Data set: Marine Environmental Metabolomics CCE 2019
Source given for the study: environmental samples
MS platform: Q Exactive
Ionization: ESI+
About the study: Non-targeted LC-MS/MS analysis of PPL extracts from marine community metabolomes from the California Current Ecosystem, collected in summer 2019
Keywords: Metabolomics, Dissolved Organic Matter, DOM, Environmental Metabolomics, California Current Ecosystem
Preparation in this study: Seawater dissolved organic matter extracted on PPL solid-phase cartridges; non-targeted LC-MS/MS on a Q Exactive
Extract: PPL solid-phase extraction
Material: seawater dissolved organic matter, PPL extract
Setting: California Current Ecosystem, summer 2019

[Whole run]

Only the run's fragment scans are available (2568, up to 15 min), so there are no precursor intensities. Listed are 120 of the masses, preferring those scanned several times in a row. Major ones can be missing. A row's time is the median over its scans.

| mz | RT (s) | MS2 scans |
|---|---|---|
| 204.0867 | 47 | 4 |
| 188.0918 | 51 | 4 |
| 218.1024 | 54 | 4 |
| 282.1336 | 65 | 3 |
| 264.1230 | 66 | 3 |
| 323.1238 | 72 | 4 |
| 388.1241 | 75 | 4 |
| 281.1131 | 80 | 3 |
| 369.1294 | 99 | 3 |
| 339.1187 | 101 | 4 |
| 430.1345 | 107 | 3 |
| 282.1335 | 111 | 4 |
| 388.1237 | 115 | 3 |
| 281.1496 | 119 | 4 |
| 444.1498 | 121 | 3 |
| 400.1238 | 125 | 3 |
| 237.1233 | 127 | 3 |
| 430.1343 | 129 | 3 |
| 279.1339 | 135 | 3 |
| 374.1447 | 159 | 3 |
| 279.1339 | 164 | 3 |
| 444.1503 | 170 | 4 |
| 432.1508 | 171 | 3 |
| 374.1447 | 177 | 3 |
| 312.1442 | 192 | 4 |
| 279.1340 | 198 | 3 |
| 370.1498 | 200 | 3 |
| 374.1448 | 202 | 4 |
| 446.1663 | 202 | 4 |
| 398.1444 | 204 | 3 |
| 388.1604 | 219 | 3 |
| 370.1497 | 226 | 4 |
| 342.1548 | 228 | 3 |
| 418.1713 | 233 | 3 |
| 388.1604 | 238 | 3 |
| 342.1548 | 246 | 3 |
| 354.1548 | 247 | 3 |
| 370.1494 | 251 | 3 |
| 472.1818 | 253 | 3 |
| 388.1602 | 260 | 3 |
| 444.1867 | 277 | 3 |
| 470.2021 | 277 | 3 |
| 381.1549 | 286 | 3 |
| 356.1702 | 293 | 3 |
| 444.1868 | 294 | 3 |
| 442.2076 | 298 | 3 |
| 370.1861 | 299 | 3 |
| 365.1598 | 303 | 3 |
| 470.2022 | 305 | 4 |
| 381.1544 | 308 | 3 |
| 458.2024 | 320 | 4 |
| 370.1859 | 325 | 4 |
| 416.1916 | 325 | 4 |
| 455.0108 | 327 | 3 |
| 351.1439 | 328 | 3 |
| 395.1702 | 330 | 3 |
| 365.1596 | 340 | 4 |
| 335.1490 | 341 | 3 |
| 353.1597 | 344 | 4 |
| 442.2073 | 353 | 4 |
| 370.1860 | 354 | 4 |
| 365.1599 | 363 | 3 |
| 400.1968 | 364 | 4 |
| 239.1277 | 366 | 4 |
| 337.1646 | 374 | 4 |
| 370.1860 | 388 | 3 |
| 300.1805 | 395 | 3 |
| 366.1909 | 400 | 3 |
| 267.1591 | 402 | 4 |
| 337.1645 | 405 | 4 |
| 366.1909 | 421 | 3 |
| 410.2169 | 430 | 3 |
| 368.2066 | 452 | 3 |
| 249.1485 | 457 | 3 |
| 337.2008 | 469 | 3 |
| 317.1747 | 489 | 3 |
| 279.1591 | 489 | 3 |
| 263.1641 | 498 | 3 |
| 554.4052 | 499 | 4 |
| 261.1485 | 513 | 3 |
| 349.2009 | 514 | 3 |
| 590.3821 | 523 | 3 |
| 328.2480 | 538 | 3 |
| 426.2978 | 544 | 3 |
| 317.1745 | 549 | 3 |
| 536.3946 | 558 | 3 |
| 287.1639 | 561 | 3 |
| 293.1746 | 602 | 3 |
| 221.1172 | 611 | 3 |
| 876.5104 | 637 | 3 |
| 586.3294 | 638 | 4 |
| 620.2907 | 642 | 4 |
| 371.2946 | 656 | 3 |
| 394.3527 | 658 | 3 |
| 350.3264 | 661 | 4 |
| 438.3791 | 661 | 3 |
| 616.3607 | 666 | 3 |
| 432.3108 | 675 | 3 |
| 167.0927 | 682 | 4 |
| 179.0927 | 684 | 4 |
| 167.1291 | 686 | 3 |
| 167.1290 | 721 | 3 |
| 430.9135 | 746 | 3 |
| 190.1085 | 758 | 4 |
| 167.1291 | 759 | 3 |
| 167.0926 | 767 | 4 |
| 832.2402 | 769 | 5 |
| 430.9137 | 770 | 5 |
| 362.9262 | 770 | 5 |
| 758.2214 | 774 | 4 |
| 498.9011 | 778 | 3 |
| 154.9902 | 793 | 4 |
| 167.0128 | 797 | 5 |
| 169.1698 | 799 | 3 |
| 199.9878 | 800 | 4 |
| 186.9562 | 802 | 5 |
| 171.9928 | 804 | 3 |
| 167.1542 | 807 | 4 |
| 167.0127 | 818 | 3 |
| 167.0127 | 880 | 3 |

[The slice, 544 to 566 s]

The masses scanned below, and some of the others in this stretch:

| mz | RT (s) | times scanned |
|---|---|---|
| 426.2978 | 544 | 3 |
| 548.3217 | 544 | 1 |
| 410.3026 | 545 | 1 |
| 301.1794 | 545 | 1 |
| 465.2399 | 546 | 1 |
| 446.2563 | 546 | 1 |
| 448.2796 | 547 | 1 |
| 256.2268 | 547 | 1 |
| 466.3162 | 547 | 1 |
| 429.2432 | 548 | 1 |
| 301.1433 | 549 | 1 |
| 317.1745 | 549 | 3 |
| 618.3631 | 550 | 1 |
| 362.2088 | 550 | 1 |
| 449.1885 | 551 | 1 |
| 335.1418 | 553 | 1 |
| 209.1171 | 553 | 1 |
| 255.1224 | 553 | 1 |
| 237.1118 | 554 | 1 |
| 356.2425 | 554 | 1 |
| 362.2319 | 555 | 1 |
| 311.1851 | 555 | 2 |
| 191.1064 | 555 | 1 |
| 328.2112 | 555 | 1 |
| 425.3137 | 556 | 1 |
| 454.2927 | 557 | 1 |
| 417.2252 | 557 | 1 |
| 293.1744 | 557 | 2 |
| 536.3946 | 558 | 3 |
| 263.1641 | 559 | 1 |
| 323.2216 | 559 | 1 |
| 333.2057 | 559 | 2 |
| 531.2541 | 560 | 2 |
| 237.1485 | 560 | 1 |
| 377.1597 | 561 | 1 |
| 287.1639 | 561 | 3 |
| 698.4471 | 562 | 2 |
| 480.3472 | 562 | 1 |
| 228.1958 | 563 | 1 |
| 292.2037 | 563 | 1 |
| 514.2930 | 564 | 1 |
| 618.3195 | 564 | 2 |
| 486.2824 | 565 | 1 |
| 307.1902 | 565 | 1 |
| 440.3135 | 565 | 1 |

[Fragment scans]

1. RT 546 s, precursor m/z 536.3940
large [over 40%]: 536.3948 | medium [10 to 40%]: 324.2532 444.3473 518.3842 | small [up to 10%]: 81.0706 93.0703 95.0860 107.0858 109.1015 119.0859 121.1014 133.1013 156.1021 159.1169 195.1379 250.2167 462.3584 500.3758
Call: Ion formula C31H54NO6+; adduct and structure open.
Fragment ions:
- 81.0706 C6H9+
- 93.0703 C7H9+
- 95.0860 C7H11+
- 107.0858 C8H11+
- 109.1015 C8H13+
- 119.0859 C9H11+
- 156.1021 C8H14NO2+
- 195.1379 C12H19O2+
- 250.2167 C16H28NO+
- 324.2532 C19H34NO3+
- 444.3473 C28H46NO3+ (C3H8O3 lost)
- 462.3584 C28H48NO4+ (C3H6O2 lost)
- 500.3758 C31H50NO4+ (2 H2O lost)
- 518.3842 C31H52NO5+ (H2O lost)
- 536.3948 precursor

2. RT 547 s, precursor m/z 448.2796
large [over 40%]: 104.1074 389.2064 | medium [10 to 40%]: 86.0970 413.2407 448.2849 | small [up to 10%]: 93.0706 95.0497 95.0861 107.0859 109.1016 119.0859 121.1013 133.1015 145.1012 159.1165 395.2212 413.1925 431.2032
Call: Likely the lipid LPC O-12:0 (C20H44NO6P, [M+Na]+).
Fragment ions:
- 86.0970 C5H12N+
- 93.0706 C7H9+
- 95.0497 C6H7O+
- 95.0861 C7H11+
- 104.1074 C5H14NO+
- 107.0859 C8H11+
- 109.1016 C8H13+
- 119.0859 C9H11+
- 389.2064 C17H35NaO6P+ (C3H9N lost)
- 448.2849 precursor

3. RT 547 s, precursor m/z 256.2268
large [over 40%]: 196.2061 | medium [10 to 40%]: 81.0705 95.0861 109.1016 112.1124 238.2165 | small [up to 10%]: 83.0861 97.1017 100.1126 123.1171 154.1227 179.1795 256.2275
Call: Ion formula C15H30NO2+; adduct and structure open.
Fragment ions:
- 81.0705 C6H9+
- 83.0861 C6H11+
- 95.0861 C7H11+
- 97.1017 C7H13+
- 100.1126 C6H14N+
- 109.1016 C8H13+
- 112.1124 C7H14N+
- 123.1171 C9H15+
- 154.1227 C9H16NO+
- 179.1795 C13H23+ (C2H7NO2 lost)
- 196.2061 C13H26N+ (C2H4O2 lost)
- 238.2165 C15H28NO+ (H2O lost)
- 256.2275 precursor

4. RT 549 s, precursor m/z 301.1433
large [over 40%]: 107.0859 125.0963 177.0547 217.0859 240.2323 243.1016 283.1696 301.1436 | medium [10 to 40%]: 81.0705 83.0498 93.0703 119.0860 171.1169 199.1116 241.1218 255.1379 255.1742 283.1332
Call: Ion formula C18H21O4+; adduct and structure open.
Fragment ions:
- 81.0705 C6H9+
- 83.0498 C5H7O+
- 93.0703 C7H9+
- 107.0859 C8H11+
- 119.0860 C9H11+
- 125.0963 C8H13O+
- 171.1169 C13H15+
- 177.0547 C10H9O3+
- 199.1116 C14H15O+
- 217.0859 C13H13O3+ (C5H8O lost)
- 243.1016 C15H15O3+ (C3H6O lost)
- 255.1379 C17H19O2+ (CH2O2 lost)
- 283.1332 C18H19O3+ (H2O lost)
- 301.1436 precursor

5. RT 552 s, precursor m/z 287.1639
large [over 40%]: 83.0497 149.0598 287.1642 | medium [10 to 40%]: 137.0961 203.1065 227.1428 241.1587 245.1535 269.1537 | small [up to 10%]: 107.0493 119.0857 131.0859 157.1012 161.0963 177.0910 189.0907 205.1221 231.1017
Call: Ion formula C18H23O3+; adduct and structure open.
Fragment ions:
- 83.0497 C5H7O+
- 107.0493 C7H7O+
- 119.0857 C9H11+
- 131.0859 C10H11+
- 137.0961 C9H13O+
- 149.0598 C9H9O2+
- 177.0910 C11H13O2+
- 189.0907 C12H13O2+ (C6H10O lost)
- 203.1065 C13H15O2+ (C5H8O lost)
- 205.1221 C13H17O2+ (C5H6O lost)
- 227.1428 C16H19O+ (C2H4O2 lost)
- 231.1017 C14H15O3+ (C4H8 lost)
- 241.1587 C17H21O+ (CH2O2 lost)
- 245.1535 C16H21O2+ (C2H2O lost)
- 269.1537 C18H21O2+ (H2O lost)
- 287.1642 precursor

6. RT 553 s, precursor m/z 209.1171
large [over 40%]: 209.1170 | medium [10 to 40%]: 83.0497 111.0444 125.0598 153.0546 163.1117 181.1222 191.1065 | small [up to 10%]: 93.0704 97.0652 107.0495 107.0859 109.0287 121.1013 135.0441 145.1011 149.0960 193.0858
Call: Ion formula C12H17O3+; adduct and structure open.
Fragment ions:
- 83.0497 C5H7O+
- 93.0704 C7H9+
- 97.0652 C6H9O+
- 107.0495 C7H7O+
- 107.0859 C8H11+
- 109.0287 C6H5O2+
- 111.0444 C6H7O2+ (C6H10O lost)
- 125.0598 C7H9O2+ (C5H8O lost)
- 135.0441 C8H7O2+ (C4H10O lost)
- 149.0960 C10H13O+ (C2H4O2 lost)
- 153.0546 C8H9O3+ (C4H8 lost)
- 163.1117 C11H15O+ (CH2O2 lost)
- 181.1222 C11H17O2+ (CO lost)
- 191.1065 C12H15O2+ (H2O lost)
- 193.0858 C11H13O3+ (CH4 lost)
- 209.1170 precursor

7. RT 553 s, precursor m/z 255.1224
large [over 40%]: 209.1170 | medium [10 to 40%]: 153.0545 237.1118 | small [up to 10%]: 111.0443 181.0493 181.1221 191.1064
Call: Likely formula C13H18O5 ([M+H]+, ion C13H19O5+).
Fragment ions:
- 111.0443 C6H7O2+
- 153.0545 C8H9O3+
- 181.1221 C11H17O2+ (C2H2O3 lost)
- 191.1064 C12H15O2+ (CH2O2 + H2O lost)
- 209.1170 C12H17O3+ (CH2O2 lost)
- 237.1118 C13H17O4+ (H2O lost)
Possible structures for C13H18O5 [M+H]+ (probability):
- CC(=O)C(CC(=O)O)C1=C(O)CC(C)(C)CC1=O, p=0.26
- CC1(C)CC(=O)C(=C(O)CCCC(=O)O)C(=O)C1, p=0.22
- CC1(C)CC2(C)CC(=O)C1C(C(=O)O)C2C(=O)O, p=0.09
- something else, p=0.43

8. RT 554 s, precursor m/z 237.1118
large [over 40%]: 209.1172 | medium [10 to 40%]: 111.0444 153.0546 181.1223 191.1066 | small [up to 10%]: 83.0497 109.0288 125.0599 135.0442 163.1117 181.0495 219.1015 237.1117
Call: Appears at about the same time as scan 7, and the two masses fit one molecule, C13H18O5, as [M+H]+ there and [M+H-H2O]+ here. So this ion is probably C13H17O4+.
Fragment ions:
- 83.0497 C5H7O+
- 111.0444 C6H7O2+
- 125.0599 C7H9O2+
- 153.0546 C8H9O3+ (C5H8O lost)
- 163.1117 C11H15O+ (C2H2O3 lost)
- 181.0495 C9H9O4+ (C4H8 lost)
- 181.1223 C11H17O2+ (C2O2 lost)
- 191.1066 C12H15O2+ (CH2O2 lost)
- 209.1172 C12H17O3+ (CO lost)
- 237.1117 precursor

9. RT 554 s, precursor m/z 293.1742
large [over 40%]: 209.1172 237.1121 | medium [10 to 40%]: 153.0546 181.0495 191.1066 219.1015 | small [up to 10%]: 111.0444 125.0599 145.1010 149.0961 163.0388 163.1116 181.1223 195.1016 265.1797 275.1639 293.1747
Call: Ion formula C17H25O4+; adduct and structure open.
Fragment ions:
- 111.0444 C6H7O2+
- 153.0546 C8H9O3+
- 163.0388 C9H7O3+
- 163.1116 C11H15O+
- 181.0495 C9H9O4+
- 181.1223 C11H17O2+
- 191.1066 C12H15O2+
- 195.1016 C11H15O3+ (C6H10O lost)
- 209.1172 C12H17O3+ (C5H8O lost)
- 219.1015 C13H15O3+ (C4H10O lost)
- 237.1121 C13H17O4+ (C4H8 lost)
- 265.1797 C16H25O3+ (CO lost)
- 293.1747 precursor

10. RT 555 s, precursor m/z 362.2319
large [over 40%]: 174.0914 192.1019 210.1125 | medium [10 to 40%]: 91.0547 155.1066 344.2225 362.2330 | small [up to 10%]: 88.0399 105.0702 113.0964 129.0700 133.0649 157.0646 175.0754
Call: Ion formula C21H32NO4+; adduct and structure open.
Fragment ions:
- 88.0399 C3H6NO2+
- 91.0547 C7H7+
- 105.0702 C8H9+
- 129.0700 C10H9+
- 155.1066 C9H15O2+
- 174.0914 C11H12NO+
- 175.0754 C11H11O2+
- 192.1019 C11H14NO2+
- 210.1125 C11H16NO3+
- 344.2225 C21H30NO3+ (H2O lost)
- 362.2330 precursor

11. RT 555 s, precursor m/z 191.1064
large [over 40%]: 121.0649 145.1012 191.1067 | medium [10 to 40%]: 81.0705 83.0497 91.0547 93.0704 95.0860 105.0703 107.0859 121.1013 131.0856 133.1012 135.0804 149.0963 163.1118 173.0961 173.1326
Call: Ion formula C12H15O2+; adduct and structure open.
Fragment ions:
- 81.0705 C6H9+
- 83.0497 C5H7O+
- 91.0547 C7H7+
- 93.0704 C7H9+ (C5H6O2 lost)
- 95.0860 C7H11+ (C5H4O2 lost)
- 105.0703 C8H9+ (C4H6O2 lost)
- 107.0859 C8H11+ (C4H4O2 lost)
- 121.0649 C8H9O+ (C4H6O lost)
- 131.0856 C10H11+ (C2H4O2 lost)
- 135.0804 C9H11O+ (C3H4O lost)
- 149.0963 C10H13O+ (C2H2O lost)
- 163.1118 C11H15O+ (CO lost)
- 173.0961 C12H13O+ (H2O lost)
- 191.1067 precursor

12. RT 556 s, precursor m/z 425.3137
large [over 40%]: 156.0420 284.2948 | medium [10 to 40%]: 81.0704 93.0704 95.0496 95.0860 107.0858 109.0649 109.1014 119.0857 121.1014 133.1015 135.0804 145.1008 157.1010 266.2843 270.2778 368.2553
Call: Likely formula C20H45N2O5P ([M+H]+, ion C20H46N2O5P+). Likely class: Organic phosphoric acids and derivatives. This scan alone may not settle the call.
Fragment ions:
- 81.0704 C6H9+
- 93.0704 C7H9+
- 95.0496 C6H7O+
- 95.0860 C7H11+
- 107.0858 C8H11+
- 109.0649 C7H9O+
- 109.1014 C8H13+
- 119.0857 C9H11+
- 135.0804 C9H11O+
- 156.0420 C3H11NO4P+
- 266.2843 C18H36N+
- 284.2948 C18H38NO+
Possible structures for C20H45N2O5P [M+H]+ (probability):
- CCCCCCCCCCCCCCCC(O)C(N)COP(=O)(O)OCCN (in silico), p=0.15
- something else, p=0.85

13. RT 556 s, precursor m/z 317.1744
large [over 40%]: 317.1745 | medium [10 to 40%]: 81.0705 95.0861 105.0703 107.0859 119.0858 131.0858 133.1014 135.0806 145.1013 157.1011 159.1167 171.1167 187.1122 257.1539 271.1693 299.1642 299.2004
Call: Likely formula C19H24O4 ([M+H]+, ion C19H25O4+).
Fragment ions:
- 81.0705 C6H9+
- 95.0861 C7H11+
- 105.0703 C8H9+
- 107.0859 C8H11+
- 119.0858 C9H11+
- 131.0858 C10H11+
- 135.0806 C9H11O+
- 171.1167 C13H15+
- 187.1122 C13H15O+
- 257.1539 C17H21O2+ (C2H4O2 lost)
- 271.1693 C18H23O2+ (CH2O2 lost)
- 299.1642 C19H23O3+ (H2O lost)
- 317.1745 precursor

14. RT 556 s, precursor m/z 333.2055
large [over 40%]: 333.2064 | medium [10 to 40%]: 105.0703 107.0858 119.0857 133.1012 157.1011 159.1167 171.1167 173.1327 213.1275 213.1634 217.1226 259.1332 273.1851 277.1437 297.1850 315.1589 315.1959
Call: Ion formula C20H29O4+; adduct and structure open.
Fragment ions:
- 105.0703 C8H9+
- 107.0858 C8H11+
- 119.0857 C9H11+
- 171.1167 C13H15+
- 173.1327 C13H17+
- 213.1275 C15H17O+
- 213.1634 C16H21+
- 217.1226 C14H17O2+
- 259.1332 C16H19O3+ (C4H10O lost)
- 273.1851 C18H25O2+ (C2H4O2 lost)
- 277.1437 C16H21O4+ (C4H8 lost)
- 297.1850 C20H25O2+ (2 H2O lost)
- 315.1959 C20H27O3+ (H2O lost)
- 333.2064 precursor

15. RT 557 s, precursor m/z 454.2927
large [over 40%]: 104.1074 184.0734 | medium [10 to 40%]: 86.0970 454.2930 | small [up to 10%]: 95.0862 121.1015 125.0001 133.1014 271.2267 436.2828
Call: Lipid: LPC 13:0 (C21H44NO7P, [M+H]+).
Fragment ions:
- 86.0970 C5H12N+
- 104.1074 C5H14NO+
- 125.0001 C2H6O4P+
- 184.0734 C5H15NO4P+
- 271.2267 C16H31O3+
- 436.2828 C21H43NO6P+ (H2O lost)
- 454.2930 precursor

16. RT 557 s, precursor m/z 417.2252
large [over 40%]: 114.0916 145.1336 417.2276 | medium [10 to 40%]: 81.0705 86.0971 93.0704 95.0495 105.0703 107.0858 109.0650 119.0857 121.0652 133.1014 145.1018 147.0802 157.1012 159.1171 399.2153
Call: Formula candidates: C20H29N6O4+ 0.11. Losses from the precursor: H2O to 399.2153. Small ions: 145.1336 C7H17N2O+, 121.0652 C8H9O+, 119.0857 C9H11+, 114.0916 C6H12NO+, 109.0650 C7H9O+, 107.0858 C8H11+, 105.0703 C8H9+, 95.0495 C6H7O+, 93.0704 C7H9+, 86.0971 C5H12N+, 81.0705 C6H9+. Commonly read as 86.0971 (leucine or isoleucine immonium), though other structures fit.

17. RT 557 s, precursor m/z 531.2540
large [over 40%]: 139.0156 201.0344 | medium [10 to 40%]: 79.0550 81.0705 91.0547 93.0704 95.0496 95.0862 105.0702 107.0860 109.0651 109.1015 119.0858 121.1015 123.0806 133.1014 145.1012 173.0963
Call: Small ions: 123.0806 C8H11O+, 119.0858 C9H11+, 109.1015 C8H13+, 109.0651 C7H9O+, 107.0860 C8H11+, 105.0702 C8H9+, 95.0862 C7H11+, 95.0496 C6H7O+, 93.0704 C7H9+, 91.0547 C7H7+, 81.0705 C6H9+. Commonly read as 91.0547 (benzyl or tropylium), though other structures fit.

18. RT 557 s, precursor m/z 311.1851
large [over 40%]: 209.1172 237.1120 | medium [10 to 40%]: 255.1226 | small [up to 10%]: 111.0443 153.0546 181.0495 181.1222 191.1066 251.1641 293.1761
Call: Ion formula probably C17H27O5+.
Fragment ions:
- 111.0443 C6H7O2+
- 153.0546 C8H9O3+
- 181.0495 C9H9O4+
- 191.1066 C12H15O2+
- 209.1172 C12H17O3+
- 237.1120 C13H17O4+ (C4H10O lost)
- 255.1226 C13H19O5+ (C4H8 lost)
- 293.1761 C17H25O4+ (H2O lost)

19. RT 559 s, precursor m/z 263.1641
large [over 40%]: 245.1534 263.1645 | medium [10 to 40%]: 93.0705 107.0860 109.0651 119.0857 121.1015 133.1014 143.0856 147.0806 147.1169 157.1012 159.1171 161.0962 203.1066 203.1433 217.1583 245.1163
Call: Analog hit: parthenolide | C=C1C(=O)OC2C1CCC(C)=CCCC1(C)OC21 | [M+H]+ | delta +14.0157 | +CH2. Formula C16H22O3, [M+H]+. The formula is firmer than the structure.
Fragment ions:
- 93.0705 C7H9+
- 107.0860 C8H11+
- 109.0651 C7H9O+
- 119.0857 C9H11+
- 143.0856 C11H11+
- 147.0806 C10H11O+
- 147.1169 C11H15+
- 203.1066 C13H15O2+ (C3H8O lost)
- 203.1433 C14H19O+ (C2H4O2 lost)
- 217.1583 C15H21O+ (CH2O2 lost)
- 245.1534 C16H21O2+ (H2O lost)
- 263.1645 precursor

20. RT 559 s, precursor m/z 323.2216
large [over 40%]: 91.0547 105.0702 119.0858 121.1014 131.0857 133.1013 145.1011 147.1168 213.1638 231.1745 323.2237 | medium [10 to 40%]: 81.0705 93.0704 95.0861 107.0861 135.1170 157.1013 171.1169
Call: Ion formula C19H31O4+; adduct and structure open.
Fragment ions:
- 81.0705 C6H9+
- 91.0547 C7H7+
- 93.0704 C7H9+
- 95.0861 C7H11+
- 105.0702 C8H9+
- 107.0861 C8H11+
- 119.0858 C9H11+
- 131.0857 C10H11+
- 135.1170 C10H15+
- 147.1168 C11H15+
- 171.1169 C13H15+
- 213.1638 C16H21+
- 231.1745 C16H23O+ (C3H8O3 lost)
- 323.2237 precursor

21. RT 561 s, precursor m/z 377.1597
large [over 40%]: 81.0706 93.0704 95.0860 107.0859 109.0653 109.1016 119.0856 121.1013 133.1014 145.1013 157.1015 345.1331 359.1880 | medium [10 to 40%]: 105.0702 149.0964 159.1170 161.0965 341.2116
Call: Ion formula probably C20H25O7+.
Fragment ions:
- 81.0706 C6H9+
- 93.0704 C7H9+
- 95.0860 C7H11+
- 105.0702 C8H9+
- 107.0859 C8H11+
- 109.0653 C7H9O+
- 109.1016 C8H13+
- 119.0856 C9H11+
- 149.0964 C10H13O+
- 345.1331 C19H21O6+ (CH4O lost)
Possible structures for C20H24O7 [M+H]+ (probability):
- Tripdiolide, CC(C)C12OC1C1OC13C1(C)CC(O)C4=C(COC4=O)C1CC1OC13C2O, p=0.19
- something else, p=0.81

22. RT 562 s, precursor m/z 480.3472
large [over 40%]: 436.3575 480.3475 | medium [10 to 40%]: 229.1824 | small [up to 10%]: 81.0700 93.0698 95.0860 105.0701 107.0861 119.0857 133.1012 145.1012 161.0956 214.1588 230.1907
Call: Ion formula probably C31H46NO3+.
Fragment ions:
- 95.0860 C7H11+
- 107.0861 C8H11+
- 214.1588 C15H20N+
- 229.1824 C16H23N+•
- 436.3575 C30H46NO+ (CO2 lost)
- 480.3475 precursor
Possible structures for C31H45NO3 [M+H]+ (probability):
- CC1(C)CCC2(C(=O)O)CCC3(C)C(=CCC4C5(C)Cc6cnoc6C(C)(C)C5CCC43C)C2C1, p=0.27
- CC1CCC2(C(=O)O)CCC3(C)C(=CCC4C5(C)Cc6cnoc6C(C)(C)C5CCC43C)C2C1C, p=0.14
- something else, p=0.59

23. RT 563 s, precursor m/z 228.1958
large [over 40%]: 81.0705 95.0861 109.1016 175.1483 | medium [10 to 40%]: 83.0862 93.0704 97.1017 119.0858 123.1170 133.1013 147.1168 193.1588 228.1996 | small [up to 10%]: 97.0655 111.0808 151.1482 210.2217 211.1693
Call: Ion formula C13H26NO2+; adduct and structure open. Likely class: Fatty Acyls.
Fragment ions:
- 81.0705 C6H9+
- 83.0862 C6H11+
- 93.0704 C7H9+
- 95.0861 C7H11+
- 97.0655 C6H9O+
- 97.1017 C7H13+
- 109.1016 C8H13+
- 111.0808 C7H11O+
- 119.0858 C9H11+
- 123.1170 C9H15+
- 147.1168 C11H15+
- 151.1482 C11H19+ (C2H7NO2 lost)
- 175.1483 C13H19+ (2 H2O + NH3 lost)
- 193.1588 C13H21O+ (H2O + NH3 lost)
- 211.1693 C13H23O2+ (NH3 lost)

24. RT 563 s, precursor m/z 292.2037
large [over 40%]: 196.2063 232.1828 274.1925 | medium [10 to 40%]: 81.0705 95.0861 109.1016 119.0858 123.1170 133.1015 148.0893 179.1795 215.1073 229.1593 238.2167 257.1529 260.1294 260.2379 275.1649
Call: Ion formula probably C14H31NO3P+. This spectrum alone may not be enough to confirm it.
Fragment ions:
- 81.0705 C6H9+
- 95.0861 C7H11+
- 109.1016 C8H13+
- 119.0858 C9H11+
- 123.1170 C9H15+
- 179.1795 C13H23+
- 196.2063 C13H26N+ (CH5O3P lost)

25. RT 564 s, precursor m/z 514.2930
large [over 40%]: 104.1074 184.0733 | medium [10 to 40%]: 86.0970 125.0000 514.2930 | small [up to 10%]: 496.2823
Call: Fragments are those of a lysophosphatidylcholine. Mass fits LPC 18:5, C26H44NO7P, as [M+H]+.
Fragment ions:
- 86.0970 C5H12N+
- 104.1074 C5H14NO+
- 125.0000 C2H6O4P+
- 184.0733 C5H15NO4P+
- 496.2823 C26H43NO6P+ (H2O lost)
- 514.2930 precursor

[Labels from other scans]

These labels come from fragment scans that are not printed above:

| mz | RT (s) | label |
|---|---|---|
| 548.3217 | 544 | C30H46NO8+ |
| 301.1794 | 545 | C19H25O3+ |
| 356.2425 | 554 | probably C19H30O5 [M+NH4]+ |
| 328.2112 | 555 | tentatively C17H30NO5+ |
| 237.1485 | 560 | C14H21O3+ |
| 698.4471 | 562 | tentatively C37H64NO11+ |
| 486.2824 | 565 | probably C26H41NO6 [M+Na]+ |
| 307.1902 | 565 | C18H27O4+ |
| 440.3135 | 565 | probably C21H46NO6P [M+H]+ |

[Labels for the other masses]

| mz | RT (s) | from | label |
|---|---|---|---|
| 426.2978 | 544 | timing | probably [M+H]+ of the molecule that gives 448.2796 (likely LPC O-12:0), often an added standard |
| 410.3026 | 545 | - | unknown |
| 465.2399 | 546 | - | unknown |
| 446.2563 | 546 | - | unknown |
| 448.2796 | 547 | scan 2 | likely LPC O-12:0, C20H44NO6P [M+Na]+, often an added standard |
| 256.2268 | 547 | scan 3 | C15H30NO2+ |
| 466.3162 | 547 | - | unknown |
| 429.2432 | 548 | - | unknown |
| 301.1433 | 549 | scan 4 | C18H21O4+ |
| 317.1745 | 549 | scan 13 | probably C19H24O4 [M+H]+ |
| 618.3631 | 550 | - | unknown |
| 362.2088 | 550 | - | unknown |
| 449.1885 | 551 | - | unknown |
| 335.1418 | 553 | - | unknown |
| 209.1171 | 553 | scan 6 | C12H17O3+ |
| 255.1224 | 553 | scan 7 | probably C13H18O5 [M+H]+ |
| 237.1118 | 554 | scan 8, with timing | probably [M+H-H2O]+ of the molecule that gives 255.1224 (C13H18O5) |
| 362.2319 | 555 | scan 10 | C21H32NO4+ |
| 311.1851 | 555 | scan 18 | tentatively C17H27O5+ |
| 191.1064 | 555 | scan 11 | C12H15O2+ |
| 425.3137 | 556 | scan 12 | probably C20H45N2O5P [M+H]+ |
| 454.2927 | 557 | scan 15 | LPC 13:0, C21H44NO7P [M+H]+ |
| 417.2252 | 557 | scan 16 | unknown |
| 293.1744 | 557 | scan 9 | C17H25O4+ |
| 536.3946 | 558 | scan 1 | C31H54NO6+ |
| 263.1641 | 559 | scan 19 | probably C16H22O3 [M+H]+ |
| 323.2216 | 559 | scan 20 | C19H31O4+ |
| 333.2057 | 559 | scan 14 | C20H29O4+ |
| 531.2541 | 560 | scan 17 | unknown |
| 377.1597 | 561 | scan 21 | tentatively C20H25O7+ |
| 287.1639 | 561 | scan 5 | C18H23O3+ |
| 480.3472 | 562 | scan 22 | tentatively C31H46NO3+ |
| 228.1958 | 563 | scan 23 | C13H26NO2+ |
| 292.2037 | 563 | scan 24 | tentatively C14H31NO3P+ |
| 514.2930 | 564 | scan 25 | LPC 18:5, C26H44NO7P [M+H]+ |
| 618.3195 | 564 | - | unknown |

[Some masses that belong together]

- At 547 s, 2 masses probably come from one molecule, likely LPC O-12:0 (C20H44NO6P), often an added standard: 448.2796 [M+Na]+ and 426.2978 [M+H]+.
- At 553 s, 2 masses probably come from one molecule, C13H18O5: 255.1224 [M+H]+ and 237.1118 [M+H-H2O]+.